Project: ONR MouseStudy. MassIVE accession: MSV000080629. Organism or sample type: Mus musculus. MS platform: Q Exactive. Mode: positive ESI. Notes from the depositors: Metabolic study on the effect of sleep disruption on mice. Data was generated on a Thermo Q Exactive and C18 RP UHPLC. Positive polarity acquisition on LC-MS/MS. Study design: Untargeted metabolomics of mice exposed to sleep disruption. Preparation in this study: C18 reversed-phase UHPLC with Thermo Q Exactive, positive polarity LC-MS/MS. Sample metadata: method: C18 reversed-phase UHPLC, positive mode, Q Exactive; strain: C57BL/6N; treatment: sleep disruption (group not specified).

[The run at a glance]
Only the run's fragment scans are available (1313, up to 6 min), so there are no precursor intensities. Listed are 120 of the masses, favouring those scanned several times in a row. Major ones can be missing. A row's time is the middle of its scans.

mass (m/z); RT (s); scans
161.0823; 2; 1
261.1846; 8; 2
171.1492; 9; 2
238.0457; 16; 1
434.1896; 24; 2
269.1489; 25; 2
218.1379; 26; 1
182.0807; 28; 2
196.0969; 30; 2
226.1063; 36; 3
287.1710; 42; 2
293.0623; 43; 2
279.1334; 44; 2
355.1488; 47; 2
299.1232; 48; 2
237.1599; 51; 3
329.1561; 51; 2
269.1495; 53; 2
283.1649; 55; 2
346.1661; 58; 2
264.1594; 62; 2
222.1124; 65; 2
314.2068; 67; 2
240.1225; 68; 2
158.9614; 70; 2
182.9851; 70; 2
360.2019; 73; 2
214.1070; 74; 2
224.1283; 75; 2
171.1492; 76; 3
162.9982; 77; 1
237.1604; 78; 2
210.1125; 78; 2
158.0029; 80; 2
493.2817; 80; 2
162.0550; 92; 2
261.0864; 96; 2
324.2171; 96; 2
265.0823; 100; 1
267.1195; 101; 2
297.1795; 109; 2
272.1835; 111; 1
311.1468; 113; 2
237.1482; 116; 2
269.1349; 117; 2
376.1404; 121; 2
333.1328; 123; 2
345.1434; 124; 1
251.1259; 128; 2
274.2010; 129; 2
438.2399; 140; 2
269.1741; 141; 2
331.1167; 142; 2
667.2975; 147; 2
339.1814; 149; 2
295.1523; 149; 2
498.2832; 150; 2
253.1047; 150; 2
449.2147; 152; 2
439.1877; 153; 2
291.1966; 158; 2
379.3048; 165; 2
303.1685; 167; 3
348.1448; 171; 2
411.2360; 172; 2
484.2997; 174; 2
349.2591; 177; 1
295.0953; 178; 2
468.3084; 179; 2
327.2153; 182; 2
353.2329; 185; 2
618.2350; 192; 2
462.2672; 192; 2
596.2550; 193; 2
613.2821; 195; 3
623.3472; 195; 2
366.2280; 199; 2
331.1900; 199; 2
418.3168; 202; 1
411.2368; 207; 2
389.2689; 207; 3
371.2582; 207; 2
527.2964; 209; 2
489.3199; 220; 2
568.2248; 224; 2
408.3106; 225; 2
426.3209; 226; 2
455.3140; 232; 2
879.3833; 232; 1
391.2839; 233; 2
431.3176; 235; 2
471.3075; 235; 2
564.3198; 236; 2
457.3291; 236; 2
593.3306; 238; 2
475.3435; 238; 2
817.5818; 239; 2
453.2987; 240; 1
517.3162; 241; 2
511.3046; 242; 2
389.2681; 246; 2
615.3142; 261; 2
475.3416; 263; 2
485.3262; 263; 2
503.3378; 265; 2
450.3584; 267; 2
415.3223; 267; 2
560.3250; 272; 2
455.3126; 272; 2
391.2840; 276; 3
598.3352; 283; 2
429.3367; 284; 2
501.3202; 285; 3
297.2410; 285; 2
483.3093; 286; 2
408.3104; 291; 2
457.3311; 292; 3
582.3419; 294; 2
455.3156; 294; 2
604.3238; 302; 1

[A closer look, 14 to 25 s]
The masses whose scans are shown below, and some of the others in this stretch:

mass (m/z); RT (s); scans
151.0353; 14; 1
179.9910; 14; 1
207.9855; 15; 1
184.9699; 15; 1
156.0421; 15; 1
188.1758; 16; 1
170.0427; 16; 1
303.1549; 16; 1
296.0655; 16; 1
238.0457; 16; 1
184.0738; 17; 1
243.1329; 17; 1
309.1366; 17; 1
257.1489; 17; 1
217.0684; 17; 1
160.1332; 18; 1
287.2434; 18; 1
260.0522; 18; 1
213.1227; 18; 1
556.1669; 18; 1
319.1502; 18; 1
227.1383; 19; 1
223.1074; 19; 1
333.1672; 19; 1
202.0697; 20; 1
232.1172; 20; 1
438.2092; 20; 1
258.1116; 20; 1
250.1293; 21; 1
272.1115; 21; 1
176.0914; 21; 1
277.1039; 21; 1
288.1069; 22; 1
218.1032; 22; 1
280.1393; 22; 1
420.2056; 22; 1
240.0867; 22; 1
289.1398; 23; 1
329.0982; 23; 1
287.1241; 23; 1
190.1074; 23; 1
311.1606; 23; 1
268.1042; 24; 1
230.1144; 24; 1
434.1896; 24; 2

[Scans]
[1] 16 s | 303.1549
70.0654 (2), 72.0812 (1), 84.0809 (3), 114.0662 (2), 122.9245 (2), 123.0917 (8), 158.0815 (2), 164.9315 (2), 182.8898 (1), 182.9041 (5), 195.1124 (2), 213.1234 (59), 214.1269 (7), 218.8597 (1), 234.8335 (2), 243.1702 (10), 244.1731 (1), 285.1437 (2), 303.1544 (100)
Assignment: Ion C13H23N2O6+, likely [M+H]+ of C13H22N2O6; structure open. A better scan would help confirm this.
Peaks:
  m/z 84.0809 C5H10N+
  m/z 123.0917 C7H11N2+ (C6H12O6 lost)
  m/z 213.1234 C10H17N2O3+ (C3H6O3 lost)
  m/z 303.1544 C13H23N2O6+ precursor

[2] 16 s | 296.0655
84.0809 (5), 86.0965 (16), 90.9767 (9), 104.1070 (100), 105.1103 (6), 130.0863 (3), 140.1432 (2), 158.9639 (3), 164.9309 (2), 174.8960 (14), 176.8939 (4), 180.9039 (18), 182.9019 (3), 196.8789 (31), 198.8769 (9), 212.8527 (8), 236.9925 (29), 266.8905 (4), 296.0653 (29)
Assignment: Tentatively Glycero-3-phosphocholine, C[N+](C)(C)CCOP(=O)([O-])OCC(O)CO (C8H20NO6P, [M+K]+). A better scan would help confirm this.
Peaks:
  m/z 84.0809 C5H10N+
  m/z 86.0965 C5H12N+
  m/z 104.1070 C5H14NO+ (C3H6KO5P lost)
  m/z 236.9925 C5H11KO6P+ (C3H9N lost)
  m/z 296.0653 C8H20KNO6P+ precursor
Chance of each structure for C8H20NO6P [M+K]+:
  Glycero-3-phosphocholine, C[N+](C)(C)CCOP(=O)([O-])OCC(O)CO: 0.54
  other: 0.46

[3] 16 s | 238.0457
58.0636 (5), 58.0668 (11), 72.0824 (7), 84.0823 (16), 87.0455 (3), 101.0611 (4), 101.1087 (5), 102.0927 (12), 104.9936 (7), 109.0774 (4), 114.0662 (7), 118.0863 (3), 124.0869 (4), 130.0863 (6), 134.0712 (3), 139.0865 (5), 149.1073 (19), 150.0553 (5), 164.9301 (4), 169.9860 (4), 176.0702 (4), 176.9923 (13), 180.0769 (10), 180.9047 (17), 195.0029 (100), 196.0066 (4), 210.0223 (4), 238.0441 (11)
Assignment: Likely glycerol-3-phosphoethanolamine, NCCOP(=O)(O)OCC(O)CO (C5H14NO6P, [M+Na]+).
Peaks:
  m/z 176.9923 C3H7NaO5P+ (C2H7NO lost)
  m/z 195.0029 C3H9NaO6P+ (C2H5N lost)
  m/z 238.0441 C5H14NNaO6P+ precursor
Chance of each structure for C5H14NO6P [M+Na]+:
  glycerol-3-phosphoethanolamine, NCCOP(=O)(O)OCC(O)CO: 0.71
  other: 0.29

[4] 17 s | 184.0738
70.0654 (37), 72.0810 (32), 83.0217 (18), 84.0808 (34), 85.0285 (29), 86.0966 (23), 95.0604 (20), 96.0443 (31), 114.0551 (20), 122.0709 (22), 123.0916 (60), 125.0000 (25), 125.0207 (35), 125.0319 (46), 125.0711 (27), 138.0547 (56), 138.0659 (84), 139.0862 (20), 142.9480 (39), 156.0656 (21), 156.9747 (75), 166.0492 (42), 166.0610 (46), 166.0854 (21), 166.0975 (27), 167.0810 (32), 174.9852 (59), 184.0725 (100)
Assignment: Ion formula probably C5H15NO4P+. This spectrum alone may not be enough to confirm it.

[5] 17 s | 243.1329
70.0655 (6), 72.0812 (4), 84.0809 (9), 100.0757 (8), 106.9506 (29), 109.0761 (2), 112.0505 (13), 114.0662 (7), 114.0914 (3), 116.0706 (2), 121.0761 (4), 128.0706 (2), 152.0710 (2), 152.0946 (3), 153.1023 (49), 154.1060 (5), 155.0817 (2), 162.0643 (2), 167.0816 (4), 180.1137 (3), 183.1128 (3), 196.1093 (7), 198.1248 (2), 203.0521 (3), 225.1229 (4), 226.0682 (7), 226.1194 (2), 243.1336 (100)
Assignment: By mass alone: 121.0761 C7H9N2+, 116.0706 C5H10NO2+, 84.0809 C5H10N+, 72.0812 C4H10N+, 70.0655 C4H8N+. Commonly read as 84.0809 (lysine or pipecolate immonium), though other structures fit.

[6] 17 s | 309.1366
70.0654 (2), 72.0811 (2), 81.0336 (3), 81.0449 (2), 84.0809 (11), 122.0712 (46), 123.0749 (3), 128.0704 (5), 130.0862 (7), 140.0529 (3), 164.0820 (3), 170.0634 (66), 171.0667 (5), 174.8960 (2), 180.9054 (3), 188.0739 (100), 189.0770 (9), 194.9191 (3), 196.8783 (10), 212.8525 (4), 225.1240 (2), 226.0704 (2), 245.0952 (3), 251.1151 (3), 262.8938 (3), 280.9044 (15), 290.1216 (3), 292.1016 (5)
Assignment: Likely Cc1ncc(C[n+]2c(CCO)sc(CCO)c2C)c(N)n1 (C14H21N4O2S, [M]+).
Peaks:
  m/z 84.0809 C5H10N+
  m/z 122.0712 C6H8N3+ (C8H13NO2S lost)
  m/z 128.0704 C6H10NO2+ (C8H11N3S lost)
  m/z 130.0862 C6H12NO2+ (C8H9N3S lost)
  m/z 170.0634 C8H12NOS+ (C6H9N3O lost)
  m/z 188.0739 C8H14NO2S+ (C6H7N3 lost)
Chance of each structure for C14H21N4O2S [M]+:
  Cc1ncc(C[n+]2c(CCO)sc(CCO)c2C)c(N)n1: 0.72
  other: 0.28

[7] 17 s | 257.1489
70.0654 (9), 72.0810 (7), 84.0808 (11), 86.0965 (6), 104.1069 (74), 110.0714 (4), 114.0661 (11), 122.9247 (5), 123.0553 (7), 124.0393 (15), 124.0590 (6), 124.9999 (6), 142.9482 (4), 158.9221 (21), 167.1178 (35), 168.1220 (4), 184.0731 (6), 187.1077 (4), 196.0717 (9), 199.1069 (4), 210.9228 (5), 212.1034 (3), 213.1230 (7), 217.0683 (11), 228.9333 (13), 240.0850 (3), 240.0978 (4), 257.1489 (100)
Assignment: Formula candidates: C12H21N2O4+ 0.41. By mass alone: 104.1069 C5H14NO+, 86.0965 C5H12N+, 84.0808 C5H10N+, 72.0810 C4H10N+, 70.0654 C4H8N+. Commonly read as 104.1069 (choline), though other structures fit.

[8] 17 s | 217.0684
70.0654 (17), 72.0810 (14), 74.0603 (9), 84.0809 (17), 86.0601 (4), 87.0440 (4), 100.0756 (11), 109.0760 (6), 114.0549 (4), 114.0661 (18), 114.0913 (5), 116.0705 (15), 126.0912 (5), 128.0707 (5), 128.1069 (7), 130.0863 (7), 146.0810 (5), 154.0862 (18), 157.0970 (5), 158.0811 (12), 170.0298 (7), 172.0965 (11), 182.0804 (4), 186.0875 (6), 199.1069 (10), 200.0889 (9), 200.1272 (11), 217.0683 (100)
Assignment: By mass alone: 114.0549 C5H8NO2+, 109.0760 C6H9N2+, 87.0440 C4H7O2+, 86.0601 C4H8NO+, 74.0603 C3H8NO+, 70.0654 C4H8N+. Commonly read as 70.0654 (proline immonium), though other structures fit.

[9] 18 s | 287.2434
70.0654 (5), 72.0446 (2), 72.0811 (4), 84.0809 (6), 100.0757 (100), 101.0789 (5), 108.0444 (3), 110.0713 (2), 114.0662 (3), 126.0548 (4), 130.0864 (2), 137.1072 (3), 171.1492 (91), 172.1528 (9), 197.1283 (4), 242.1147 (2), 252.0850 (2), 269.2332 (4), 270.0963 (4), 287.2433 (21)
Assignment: Likely N1,N12-Diacetylspermine, CC(=O)NCCCNCCCCNCCCNC(C)=O (C14H30N4O2, [M+H]+). Likely class: Carboximidic acids and derivatives.
Peaks:
  m/z 70.0654 C4H8N+
  m/z 84.0809 C5H10N+
  m/z 100.0757 C5H10NO+ (C9H21N3O lost)
  m/z 126.0548 C6H8NO2+
  m/z 171.1492 C9H19N2O+ (C5H12N2O lost)
  m/z 269.2332 C14H29N4O+ (H2O lost)
  m/z 287.2433 C14H31N4O2+ precursor
Chance of each structure for C14H30N4O2 [M+H]+:
  N1,N12-Diacetylspermine, CC(=O)NCCCNCCCCNCCCNC(C)=O: 0.72
  other: 0.28

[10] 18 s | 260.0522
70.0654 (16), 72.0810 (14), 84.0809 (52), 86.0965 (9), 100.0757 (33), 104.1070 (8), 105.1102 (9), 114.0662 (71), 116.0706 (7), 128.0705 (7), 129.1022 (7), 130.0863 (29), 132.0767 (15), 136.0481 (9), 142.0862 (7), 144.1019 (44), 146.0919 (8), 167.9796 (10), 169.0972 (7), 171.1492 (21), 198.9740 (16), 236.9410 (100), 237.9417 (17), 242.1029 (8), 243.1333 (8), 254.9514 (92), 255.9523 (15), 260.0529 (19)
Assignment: By mass alone: 116.0706 C5H10NO2+, 104.1070 C5H14NO+, 72.0810 C4H10N+, 70.0654 C4H8N+. Commonly read as 70.0654 (proline immonium), though other structures fit.

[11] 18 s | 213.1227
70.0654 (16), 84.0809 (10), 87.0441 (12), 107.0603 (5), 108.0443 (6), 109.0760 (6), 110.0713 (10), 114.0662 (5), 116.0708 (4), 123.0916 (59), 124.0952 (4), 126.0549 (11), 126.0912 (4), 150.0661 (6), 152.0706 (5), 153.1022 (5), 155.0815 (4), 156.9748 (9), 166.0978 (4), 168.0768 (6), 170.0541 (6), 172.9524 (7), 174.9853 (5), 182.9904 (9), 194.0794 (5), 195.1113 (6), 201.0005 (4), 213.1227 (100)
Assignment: Ion C10H17N2O3+, likely [M+H]+ of C10H16N2O3; structure open.
Peaks:
  m/z 70.0654 C4H8N+ (C6H9NO3 lost)
  m/z 84.0809 C5H10N+ (C5H7NO3 lost)
  m/z 87.0441 C4H7O2+ (C6H10N2O lost)
  m/z 107.0603 C6H7N2+ (C4H10O3 lost)
  m/z 108.0443 C6H6NO+ (C4H11NO2 lost)
  m/z 109.0760 C6H9N2+ (C4H8O3 lost)
  m/z 116.0708 C5H10NO2+ (C5H7NO lost)
  m/z 123.0916 C7H11N2+ (C3H6O3 lost)
  m/z 126.0549 C6H8NO2+ (C4H9NO lost)
  m/z 126.0912 C7H12NO+ (C3H5NO2 lost)
  m/z 152.0706 C8H10NO2+ (C2H7NO lost)
  m/z 153.1022 C8H13N2O+ (C2H4O2 lost)
  m/z 155.0815 C7H11N2O2+ (C3H6O lost)
  m/z 213.1227 C10H17N2O3+ precursor
Chance of each structure for C10H16N2O3 [M+H]+:
  Pro-Pro, O=C(O)C1CCCN1C(=O)C1CCCN1: 0.45
  other: 0.55

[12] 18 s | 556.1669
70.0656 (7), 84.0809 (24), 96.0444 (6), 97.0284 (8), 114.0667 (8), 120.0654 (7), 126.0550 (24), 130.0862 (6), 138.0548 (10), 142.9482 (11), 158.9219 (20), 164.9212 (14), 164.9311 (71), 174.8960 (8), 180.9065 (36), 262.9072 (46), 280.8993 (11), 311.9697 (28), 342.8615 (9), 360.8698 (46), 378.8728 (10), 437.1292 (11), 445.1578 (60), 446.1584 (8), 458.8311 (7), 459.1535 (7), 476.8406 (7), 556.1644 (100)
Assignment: By mass alone: 120.0654 C4H10NO3+, 84.0809 C5H10N+, 70.0656 C4H8N+. Commonly read as 84.0809 (lysine or pipecolate immonium), though other structures fit.

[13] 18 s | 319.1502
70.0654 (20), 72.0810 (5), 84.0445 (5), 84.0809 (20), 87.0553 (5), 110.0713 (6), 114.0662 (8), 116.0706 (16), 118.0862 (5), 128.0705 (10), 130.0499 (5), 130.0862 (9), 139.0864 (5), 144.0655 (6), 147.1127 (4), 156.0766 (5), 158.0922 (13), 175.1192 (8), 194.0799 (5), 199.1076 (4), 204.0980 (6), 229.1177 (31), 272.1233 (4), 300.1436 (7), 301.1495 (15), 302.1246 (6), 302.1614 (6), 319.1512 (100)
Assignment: Ion formula probably C13H23N2O7+. A better scan would help confirm this.
Peaks:
  m/z 70.0654 C4H8N+
  m/z 72.0810 C4H10N+
  m/z 84.0445 C4H6NO+
  m/z 84.0809 C5H10N+
  m/z 87.0553 C3H7N2O+
  m/z 116.0706 C5H10NO2+
  m/z 118.0862 C5H12NO2+
  m/z 128.0705 C6H10NO2+ (C7H13NO5 lost)
  m/z 130.0499 C5H8NO3+ (C8H15NO4 lost)
  m/z 130.0862 C6H12NO2+ (C7H11NO5 lost)
  m/z 139.0864 C7H11N2O+ (C6H12O6 lost)
  m/z 144.0655 C6H10NO3+ (C7H13NO4 lost)
  m/z 147.1127 C6H15N2O2+ (C7H8O5 lost)
  m/z 199.1076 C9H15N2O3+ (C4H8O4 lost)
  m/z 229.1177 C10H17N2O4+ (C3H6O3 lost)
  m/z 302.1246 C13H20NO7+ (NH3 lost)
  m/z 319.1512 C13H23N2O7+ precursor

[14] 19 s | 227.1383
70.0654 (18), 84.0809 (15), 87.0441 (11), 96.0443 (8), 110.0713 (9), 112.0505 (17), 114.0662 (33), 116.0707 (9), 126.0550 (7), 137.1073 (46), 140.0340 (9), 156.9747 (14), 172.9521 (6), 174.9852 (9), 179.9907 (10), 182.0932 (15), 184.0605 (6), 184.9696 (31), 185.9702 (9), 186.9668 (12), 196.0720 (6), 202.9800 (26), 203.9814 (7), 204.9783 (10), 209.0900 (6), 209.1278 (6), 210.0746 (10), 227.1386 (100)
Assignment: The ion is C11H19N2O3+. A better scan would help confirm this.

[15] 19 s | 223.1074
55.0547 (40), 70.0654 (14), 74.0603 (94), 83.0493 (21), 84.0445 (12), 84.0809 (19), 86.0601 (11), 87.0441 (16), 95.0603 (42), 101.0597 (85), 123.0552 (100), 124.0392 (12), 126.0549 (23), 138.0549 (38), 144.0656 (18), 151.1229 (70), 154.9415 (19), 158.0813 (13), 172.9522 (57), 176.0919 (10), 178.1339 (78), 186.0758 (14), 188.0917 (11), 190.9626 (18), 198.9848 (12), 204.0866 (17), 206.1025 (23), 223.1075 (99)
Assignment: Ion formula probably C11H15N2O3+.
Peaks:
  m/z 55.0547 C4H7+ (C7H8N2O3 lost)
  m/z 70.0654 C4H8N+ (C7H7NO3 lost)
  m/z 74.0603 C3H8NO+ (C8H7NO2 lost)
  m/z 83.0493 C5H7O+ (C6H8N2O2 lost)
  m/z 84.0445 C4H6NO+ (C7H9NO2 lost)
  m/z 84.0809 C5H10N+ (C6H5NO3 lost)
  m/z 86.0601 C4H8NO+ (C7H7NO2 lost)
  m/z 87.0441 C4H7O2+ (C7H8N2O lost)
  m/z 95.0603 C5H7N2+ (C6H8O3 lost)
  m/z 101.0597 C5H9O2+ (C6H6N2O lost)
  m/z 123.0552 C6H7N2O+ (C5H8O2 lost)
  m/z 124.0392 C6H6NO2+ (C5H9NO lost)
  m/z 126.0549 C6H8NO2+ (C5H7NO lost)
  m/z 138.0549 C7H8NO2+ (C4H7NO lost)
  m/z 144.0656 C6H10NO3+ (C5H5N lost)
  m/z 151.1229 C9H15N2+ (C2O3 lost)
  m/z 158.0813 C7H12NO3+ (C4H3N lost)
  m/z 223.1075 C11H15N2O3+ precursor

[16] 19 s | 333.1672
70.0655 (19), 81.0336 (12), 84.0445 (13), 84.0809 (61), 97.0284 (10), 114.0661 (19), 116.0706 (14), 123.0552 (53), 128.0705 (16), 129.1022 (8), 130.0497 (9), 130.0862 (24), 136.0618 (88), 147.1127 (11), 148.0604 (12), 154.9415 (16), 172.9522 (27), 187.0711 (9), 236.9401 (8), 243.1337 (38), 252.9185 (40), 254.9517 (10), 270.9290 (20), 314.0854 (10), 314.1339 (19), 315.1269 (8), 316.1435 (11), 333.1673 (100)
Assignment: Formula candidates: C15H21N6O3+ 0.25. By mass alone: 147.1127 C6H15N2O2+, 130.0497 C5H8NO3+, 116.0706 C5H10NO2+, 84.0809 C5H10N+, 84.0445 C4H6NO+, 70.0655 C4H8N+. Commonly read as 84.0809 (lysine or pipecolate immonium), 70.0655 (proline immonium), though other structures fit.

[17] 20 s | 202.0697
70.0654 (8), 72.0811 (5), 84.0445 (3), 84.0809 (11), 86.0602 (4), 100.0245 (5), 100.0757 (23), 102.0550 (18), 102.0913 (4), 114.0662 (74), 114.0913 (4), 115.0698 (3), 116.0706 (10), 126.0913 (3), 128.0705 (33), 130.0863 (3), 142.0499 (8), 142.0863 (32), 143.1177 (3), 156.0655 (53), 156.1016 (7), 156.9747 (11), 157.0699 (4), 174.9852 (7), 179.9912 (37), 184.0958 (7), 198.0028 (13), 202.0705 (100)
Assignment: Ion C8H12NO5+, likely [M+H]+ of C8H11NO5; structure open. Likely class: Carboxylic acids and derivatives.
Peaks:
  m/z 70.0654 C4H8N+ (C4H4O5 lost)
  m/z 72.0811 C4H10N+ (C4H2O5 lost)
  m/z 84.0445 C4H6NO+ (C4H6O4 lost)
  m/z 84.0809 C5H10N+ (C3H2O5 lost)
  m/z 86.0602 C4H8NO+ (C4H4O4 lost)
  m/z 100.0757 C5H10NO+ (C3H2O4 lost)
  m/z 102.0550 C4H8NO2+ (C4H4O3 lost)
  m/z 102.0913 C5H12NO+ (C3O4 lost)
  m/z 114.0913 C6H12NO+ (C2O4 lost)
  m/z 128.0705 C6H10NO2+ (C2H2O3 lost)
  m/z 130.0863 C6H12NO2+ (C2O3 lost)
  m/z 142.0499 C6H8NO3+ (C2H4O2 lost)
  m/z 156.0655 C7H10NO3+ (CH2O2 lost)
  m/z 202.0705 C8H12NO5+ precursor

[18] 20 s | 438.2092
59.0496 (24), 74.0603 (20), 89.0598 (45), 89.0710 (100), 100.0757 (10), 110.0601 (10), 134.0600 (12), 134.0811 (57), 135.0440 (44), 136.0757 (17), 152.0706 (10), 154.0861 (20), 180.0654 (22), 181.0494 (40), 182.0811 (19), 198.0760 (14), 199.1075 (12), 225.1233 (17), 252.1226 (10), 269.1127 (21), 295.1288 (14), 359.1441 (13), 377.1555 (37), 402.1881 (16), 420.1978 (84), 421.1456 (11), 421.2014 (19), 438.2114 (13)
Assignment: Formula candidates: C17H32N3O10+ 0.23. Neutral losses: H2O to 420.1978, 2 H2O to 402.1881. By mass alone: 134.0811 C5H12NO3+, 110.0601 C6H8NO+, 89.0710 C3H9N2O+, 89.0598 C4H9O2+, 74.0603 C3H8NO+, 59.0496 C3H7O+. Commonly read as 89.0598 (polyethylene glycol unit), though other structures fit.

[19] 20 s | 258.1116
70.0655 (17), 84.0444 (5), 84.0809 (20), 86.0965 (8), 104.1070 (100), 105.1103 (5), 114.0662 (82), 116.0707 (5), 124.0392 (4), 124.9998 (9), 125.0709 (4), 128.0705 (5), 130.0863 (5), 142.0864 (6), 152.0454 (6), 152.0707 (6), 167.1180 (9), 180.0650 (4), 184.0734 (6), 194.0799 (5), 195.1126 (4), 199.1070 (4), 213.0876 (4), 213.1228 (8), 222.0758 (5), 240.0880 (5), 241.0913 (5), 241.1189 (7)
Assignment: Ion formula probably C8H21NO6P+. A better scan would help confirm this.
Peaks:
  m/z 70.0655 C4H8N+
  m/z 84.0444 C4H6NO+
  m/z 84.0809 C5H10N+
  m/z 86.0965 C5H12N+ (C3H9O6P lost)
  m/z 104.1070 C5H14NO+ (C3H7O5P lost)
  m/z 124.9998 C2H6O4P+ (C6H15NO2 lost)
  m/z 128.0705 C6H10NO2+
  m/z 130.0863 C6H12NO2+
  m/z 142.0864 C7H12NO2+
  m/z 152.0707 C8H10NO2+
  m/z 184.0734 C5H15NO4P+ (C3H6O2 lost)

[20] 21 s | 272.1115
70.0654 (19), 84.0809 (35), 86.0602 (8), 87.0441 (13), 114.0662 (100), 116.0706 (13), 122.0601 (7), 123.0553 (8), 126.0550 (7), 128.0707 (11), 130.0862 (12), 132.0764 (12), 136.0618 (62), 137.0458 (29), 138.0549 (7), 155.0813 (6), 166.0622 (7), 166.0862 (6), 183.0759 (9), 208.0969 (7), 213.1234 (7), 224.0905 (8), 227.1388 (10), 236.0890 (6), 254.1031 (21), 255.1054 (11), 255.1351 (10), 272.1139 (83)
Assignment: By mass alone: 116.0706 C5H10NO2+, 87.0441 C4H7O2+, 86.0602 C4H8NO+, 84.0809 C5H10N+, 70.0654 C4H8N+. Commonly read as 84.0809 (lysine or pipecolate immonium), 70.0654 (proline immonium), though other structures fit.

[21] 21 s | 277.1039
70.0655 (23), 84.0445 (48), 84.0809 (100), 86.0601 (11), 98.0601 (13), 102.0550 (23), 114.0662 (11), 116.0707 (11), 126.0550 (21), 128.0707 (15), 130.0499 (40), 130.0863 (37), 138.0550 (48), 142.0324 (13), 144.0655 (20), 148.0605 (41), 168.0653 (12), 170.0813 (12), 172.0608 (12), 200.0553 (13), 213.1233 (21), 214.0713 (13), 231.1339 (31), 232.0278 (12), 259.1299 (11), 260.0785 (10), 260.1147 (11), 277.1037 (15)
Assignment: [M+H]+ of C10H16N2O7; a weak lead is .gamma.-Glutamyl-L-glutamic Acid, NC(CCC(=O)NC(CCC(=O)O)C(=O)O)C(=O)O or something close to it. Likely class: Carboxylic acids and derivatives.
Peaks:
  m/z 70.0655 C4H8N+
  m/z 84.0445 C4H6NO+ (C6H11NO6 lost)
  m/z 84.0809 C5H10N+ (C5H7NO7 lost)
  m/z 86.0601 C4H8NO+ (C6H9NO6 lost)
  m/z 98.0601 C5H8NO+ (C5H9NO6 lost)
  m/z 102.0550 C4H8NO2+ (C6H9NO5 lost)
  m/z 116.0707 C5H10NO2+ (C5H7NO5 lost)
  m/z 126.0550 C6H8NO2+ (C4H9NO5 lost)
  m/z 128.0707 C6H10NO2+ (C4H7NO5 lost)
  m/z 130.0499 C5H8NO3+ (C5H9NO4 lost)
  m/z 130.0863 C6H12NO2+ (C4H5NO5 lost)
  m/z 138.0550 C7H8NO2+ (C3H9NO5 lost)
  m/z 144.0655 C6H10NO3+ (C4H7NO4 lost)
  m/z 148.0605 C5H10NO4+ (C5H7NO3 lost)
  m/z 168.0653 C8H10NO3+ (C2H7NO4 lost)
  m/z 170.0813 C8H12NO3+ (C2H5NO4 lost)
  m/z 172.0608 C7H10NO4+ (C3H7NO3 lost)
  m/z 200.0553 C8H10NO5+ (C2H7NO2 lost)
  m/z 214.0713 C9H12NO5+ (CH5NO2 lost)
  m/z 277.1037 C10H17N2O7+ precursor
Chance of each structure for C10H16N2O7 [M+H]+:
  .gamma.-Glutamyl-L-glutamic Acid, NC(CCC(=O)NC(CCC(=O)O)C(=O)O)C(=O)O: 0.35
  Glu-glu, NC(CCC(=O)O)C(=O)NC(CCC(=O)O)C(=O)O: 0.06
  2-[(4-amino-1-carboxy-4-oxobutyl)amino]pentanedioic acid, NC(=O)CCC(NC(CCC(=O)O)C(=O)O)C(=O)O: 0.04
  other: 0.55

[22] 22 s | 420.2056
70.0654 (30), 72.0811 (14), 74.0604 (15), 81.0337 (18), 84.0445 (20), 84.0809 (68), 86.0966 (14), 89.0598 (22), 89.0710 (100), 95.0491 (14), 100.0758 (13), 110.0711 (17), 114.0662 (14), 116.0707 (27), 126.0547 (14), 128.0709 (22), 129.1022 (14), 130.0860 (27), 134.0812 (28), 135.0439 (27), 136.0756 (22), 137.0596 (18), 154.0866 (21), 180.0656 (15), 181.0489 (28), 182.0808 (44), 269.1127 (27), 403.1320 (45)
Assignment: By mass alone: 154.0866 C8H12NO2+, 134.0812 C5H12NO3+, 128.0709 C6H10NO2+, 116.0707 C5H10NO2+, 110.0711 C5H8N3+, 100.0758 C5H10NO+, 89.0710 C3H9N2O+, 89.0598 C4H9O2+, 86.0966 C5H12N+, 84.0809 C5H10N+, 84.0445 C4H6NO+, 81.0337 C5H5O+, 74.0604 C3H8NO+, 72.0811 C4H10N+, 70.0654 C4H8N+. Commonly read as 110.0711 (histidine immonium), 89.0598 (polyethylene glycol unit), 84.0809 (lysine or pipecolate immonium), though other structures fit.

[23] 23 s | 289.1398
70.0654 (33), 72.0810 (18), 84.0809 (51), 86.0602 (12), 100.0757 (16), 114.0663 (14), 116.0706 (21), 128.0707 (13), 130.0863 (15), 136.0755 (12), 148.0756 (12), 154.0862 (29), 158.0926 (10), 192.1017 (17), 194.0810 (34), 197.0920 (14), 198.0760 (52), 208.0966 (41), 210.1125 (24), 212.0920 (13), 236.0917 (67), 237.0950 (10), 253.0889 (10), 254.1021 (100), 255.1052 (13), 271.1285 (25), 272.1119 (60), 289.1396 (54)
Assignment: Ion C12H21N2O6+, likely [M+H]+ of C12H20N2O6; structure open.
Peaks:
  m/z 70.0654 C4H8N+
  m/z 72.0810 C4H10N+
  m/z 84.0809 C5H10N+
  m/z 86.0602 C4H8NO+
  m/z 100.0757 C5H10NO+ (C7H11NO5 lost)
  m/z 116.0706 C5H10NO2+ (C7H11NO4 lost)
  m/z 128.0707 C6H10NO2+ (C6H11NO4 lost)
  m/z 130.0863 C6H12NO2+ (C6H9NO4 lost)
  m/z 136.0755 C8H10NO+ (C4H11NO5 lost)
  m/z 148.0756 C9H10NO+
  m/z 154.0862 C8H12NO2+ (C4H9NO4 lost)
  m/z 192.1017 C11H14NO2+
  m/z 194.0810 C10H12NO3+
  m/z 197.0920 C9H13N2O3+ (C3H8O3 lost)
  m/z 198.0760 C9H12NO4+ (C3H9NO2 lost)
  m/z 208.0966 C11H14NO3+
  m/z 210.1125 C11H16NO3+ (CH5NO3 lost)
  m/z 212.0920 C10H14NO4+ (C2H7NO2 lost)
  m/z 236.0917 C12H14NO4+ (2 H2O + NH3 lost)
  m/z 254.1021 C12H16NO5+ (H2O + NH3 lost)
  m/z 271.1285 C12H19N2O5+ (H2O lost)
  m/z 272.1119 C12H18NO6+ (NH3 lost)
  m/z 289.1396 C12H21N2O6+ precursor

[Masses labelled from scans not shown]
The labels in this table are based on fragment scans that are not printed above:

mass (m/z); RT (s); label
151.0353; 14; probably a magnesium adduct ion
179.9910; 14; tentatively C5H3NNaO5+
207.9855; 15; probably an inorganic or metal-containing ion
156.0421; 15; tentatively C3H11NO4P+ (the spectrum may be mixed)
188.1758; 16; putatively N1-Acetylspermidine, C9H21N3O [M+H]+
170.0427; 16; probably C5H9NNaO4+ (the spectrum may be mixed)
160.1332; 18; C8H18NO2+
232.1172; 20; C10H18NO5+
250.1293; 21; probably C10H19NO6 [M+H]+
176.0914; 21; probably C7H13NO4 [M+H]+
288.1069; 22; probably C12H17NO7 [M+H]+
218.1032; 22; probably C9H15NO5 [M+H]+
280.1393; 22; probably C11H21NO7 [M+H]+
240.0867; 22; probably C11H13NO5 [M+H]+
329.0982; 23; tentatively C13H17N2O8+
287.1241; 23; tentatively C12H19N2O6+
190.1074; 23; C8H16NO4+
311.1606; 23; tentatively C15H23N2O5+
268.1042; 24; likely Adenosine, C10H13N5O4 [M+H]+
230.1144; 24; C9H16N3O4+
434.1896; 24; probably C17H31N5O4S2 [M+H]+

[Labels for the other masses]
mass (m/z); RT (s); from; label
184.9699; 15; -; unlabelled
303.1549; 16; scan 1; probably C13H22N2O6 [M+H]+
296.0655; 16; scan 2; tentatively Glycero-3-phosphocholine, C8H20NO6P [M+K]+
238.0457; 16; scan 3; likely glycerol-3-phosphoethanolamine, C5H14NO6P [M+Na]+
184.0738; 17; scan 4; tentatively C5H15NO4P+
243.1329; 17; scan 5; unlabelled
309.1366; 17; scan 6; likely Cc1ncc(C[n+]2c(CCO)sc(CCO)c2C)c(N)n1, C14H21N4O2S [M]+
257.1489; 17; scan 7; unlabelled
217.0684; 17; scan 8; unlabelled
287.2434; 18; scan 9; likely N1,N12-Diacetylspermine, C14H30N4O2 [M+H]+
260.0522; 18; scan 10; unlabelled
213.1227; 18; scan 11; probably C10H16N2O3 [M+H]+
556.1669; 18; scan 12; unlabelled
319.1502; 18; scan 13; tentatively C13H23N2O7+
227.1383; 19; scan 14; probably C11H19N2O3+
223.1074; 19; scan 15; tentatively C11H15N2O3+
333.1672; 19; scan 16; unlabelled
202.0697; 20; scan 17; probably C8H11NO5 [M+H]+
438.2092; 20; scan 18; unlabelled
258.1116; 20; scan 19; tentatively C8H21NO6P+
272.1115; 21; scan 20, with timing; probably [M+Na]+ of the molecule that gives 250.1293 (C10H19NO6)
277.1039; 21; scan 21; tentatively .gamma.-Glutamyl-L-glutamic Acid or an isomer, C10H16N2O7 [M+H]+
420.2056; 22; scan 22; unlabelled
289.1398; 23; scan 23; probably C12H20N2O6 [M+H]+

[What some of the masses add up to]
- At 21 s, 2 masses probably come from one molecule, C10H19NO6: 250.1293 [M+H]+ and 272.1115 [M+Na]+.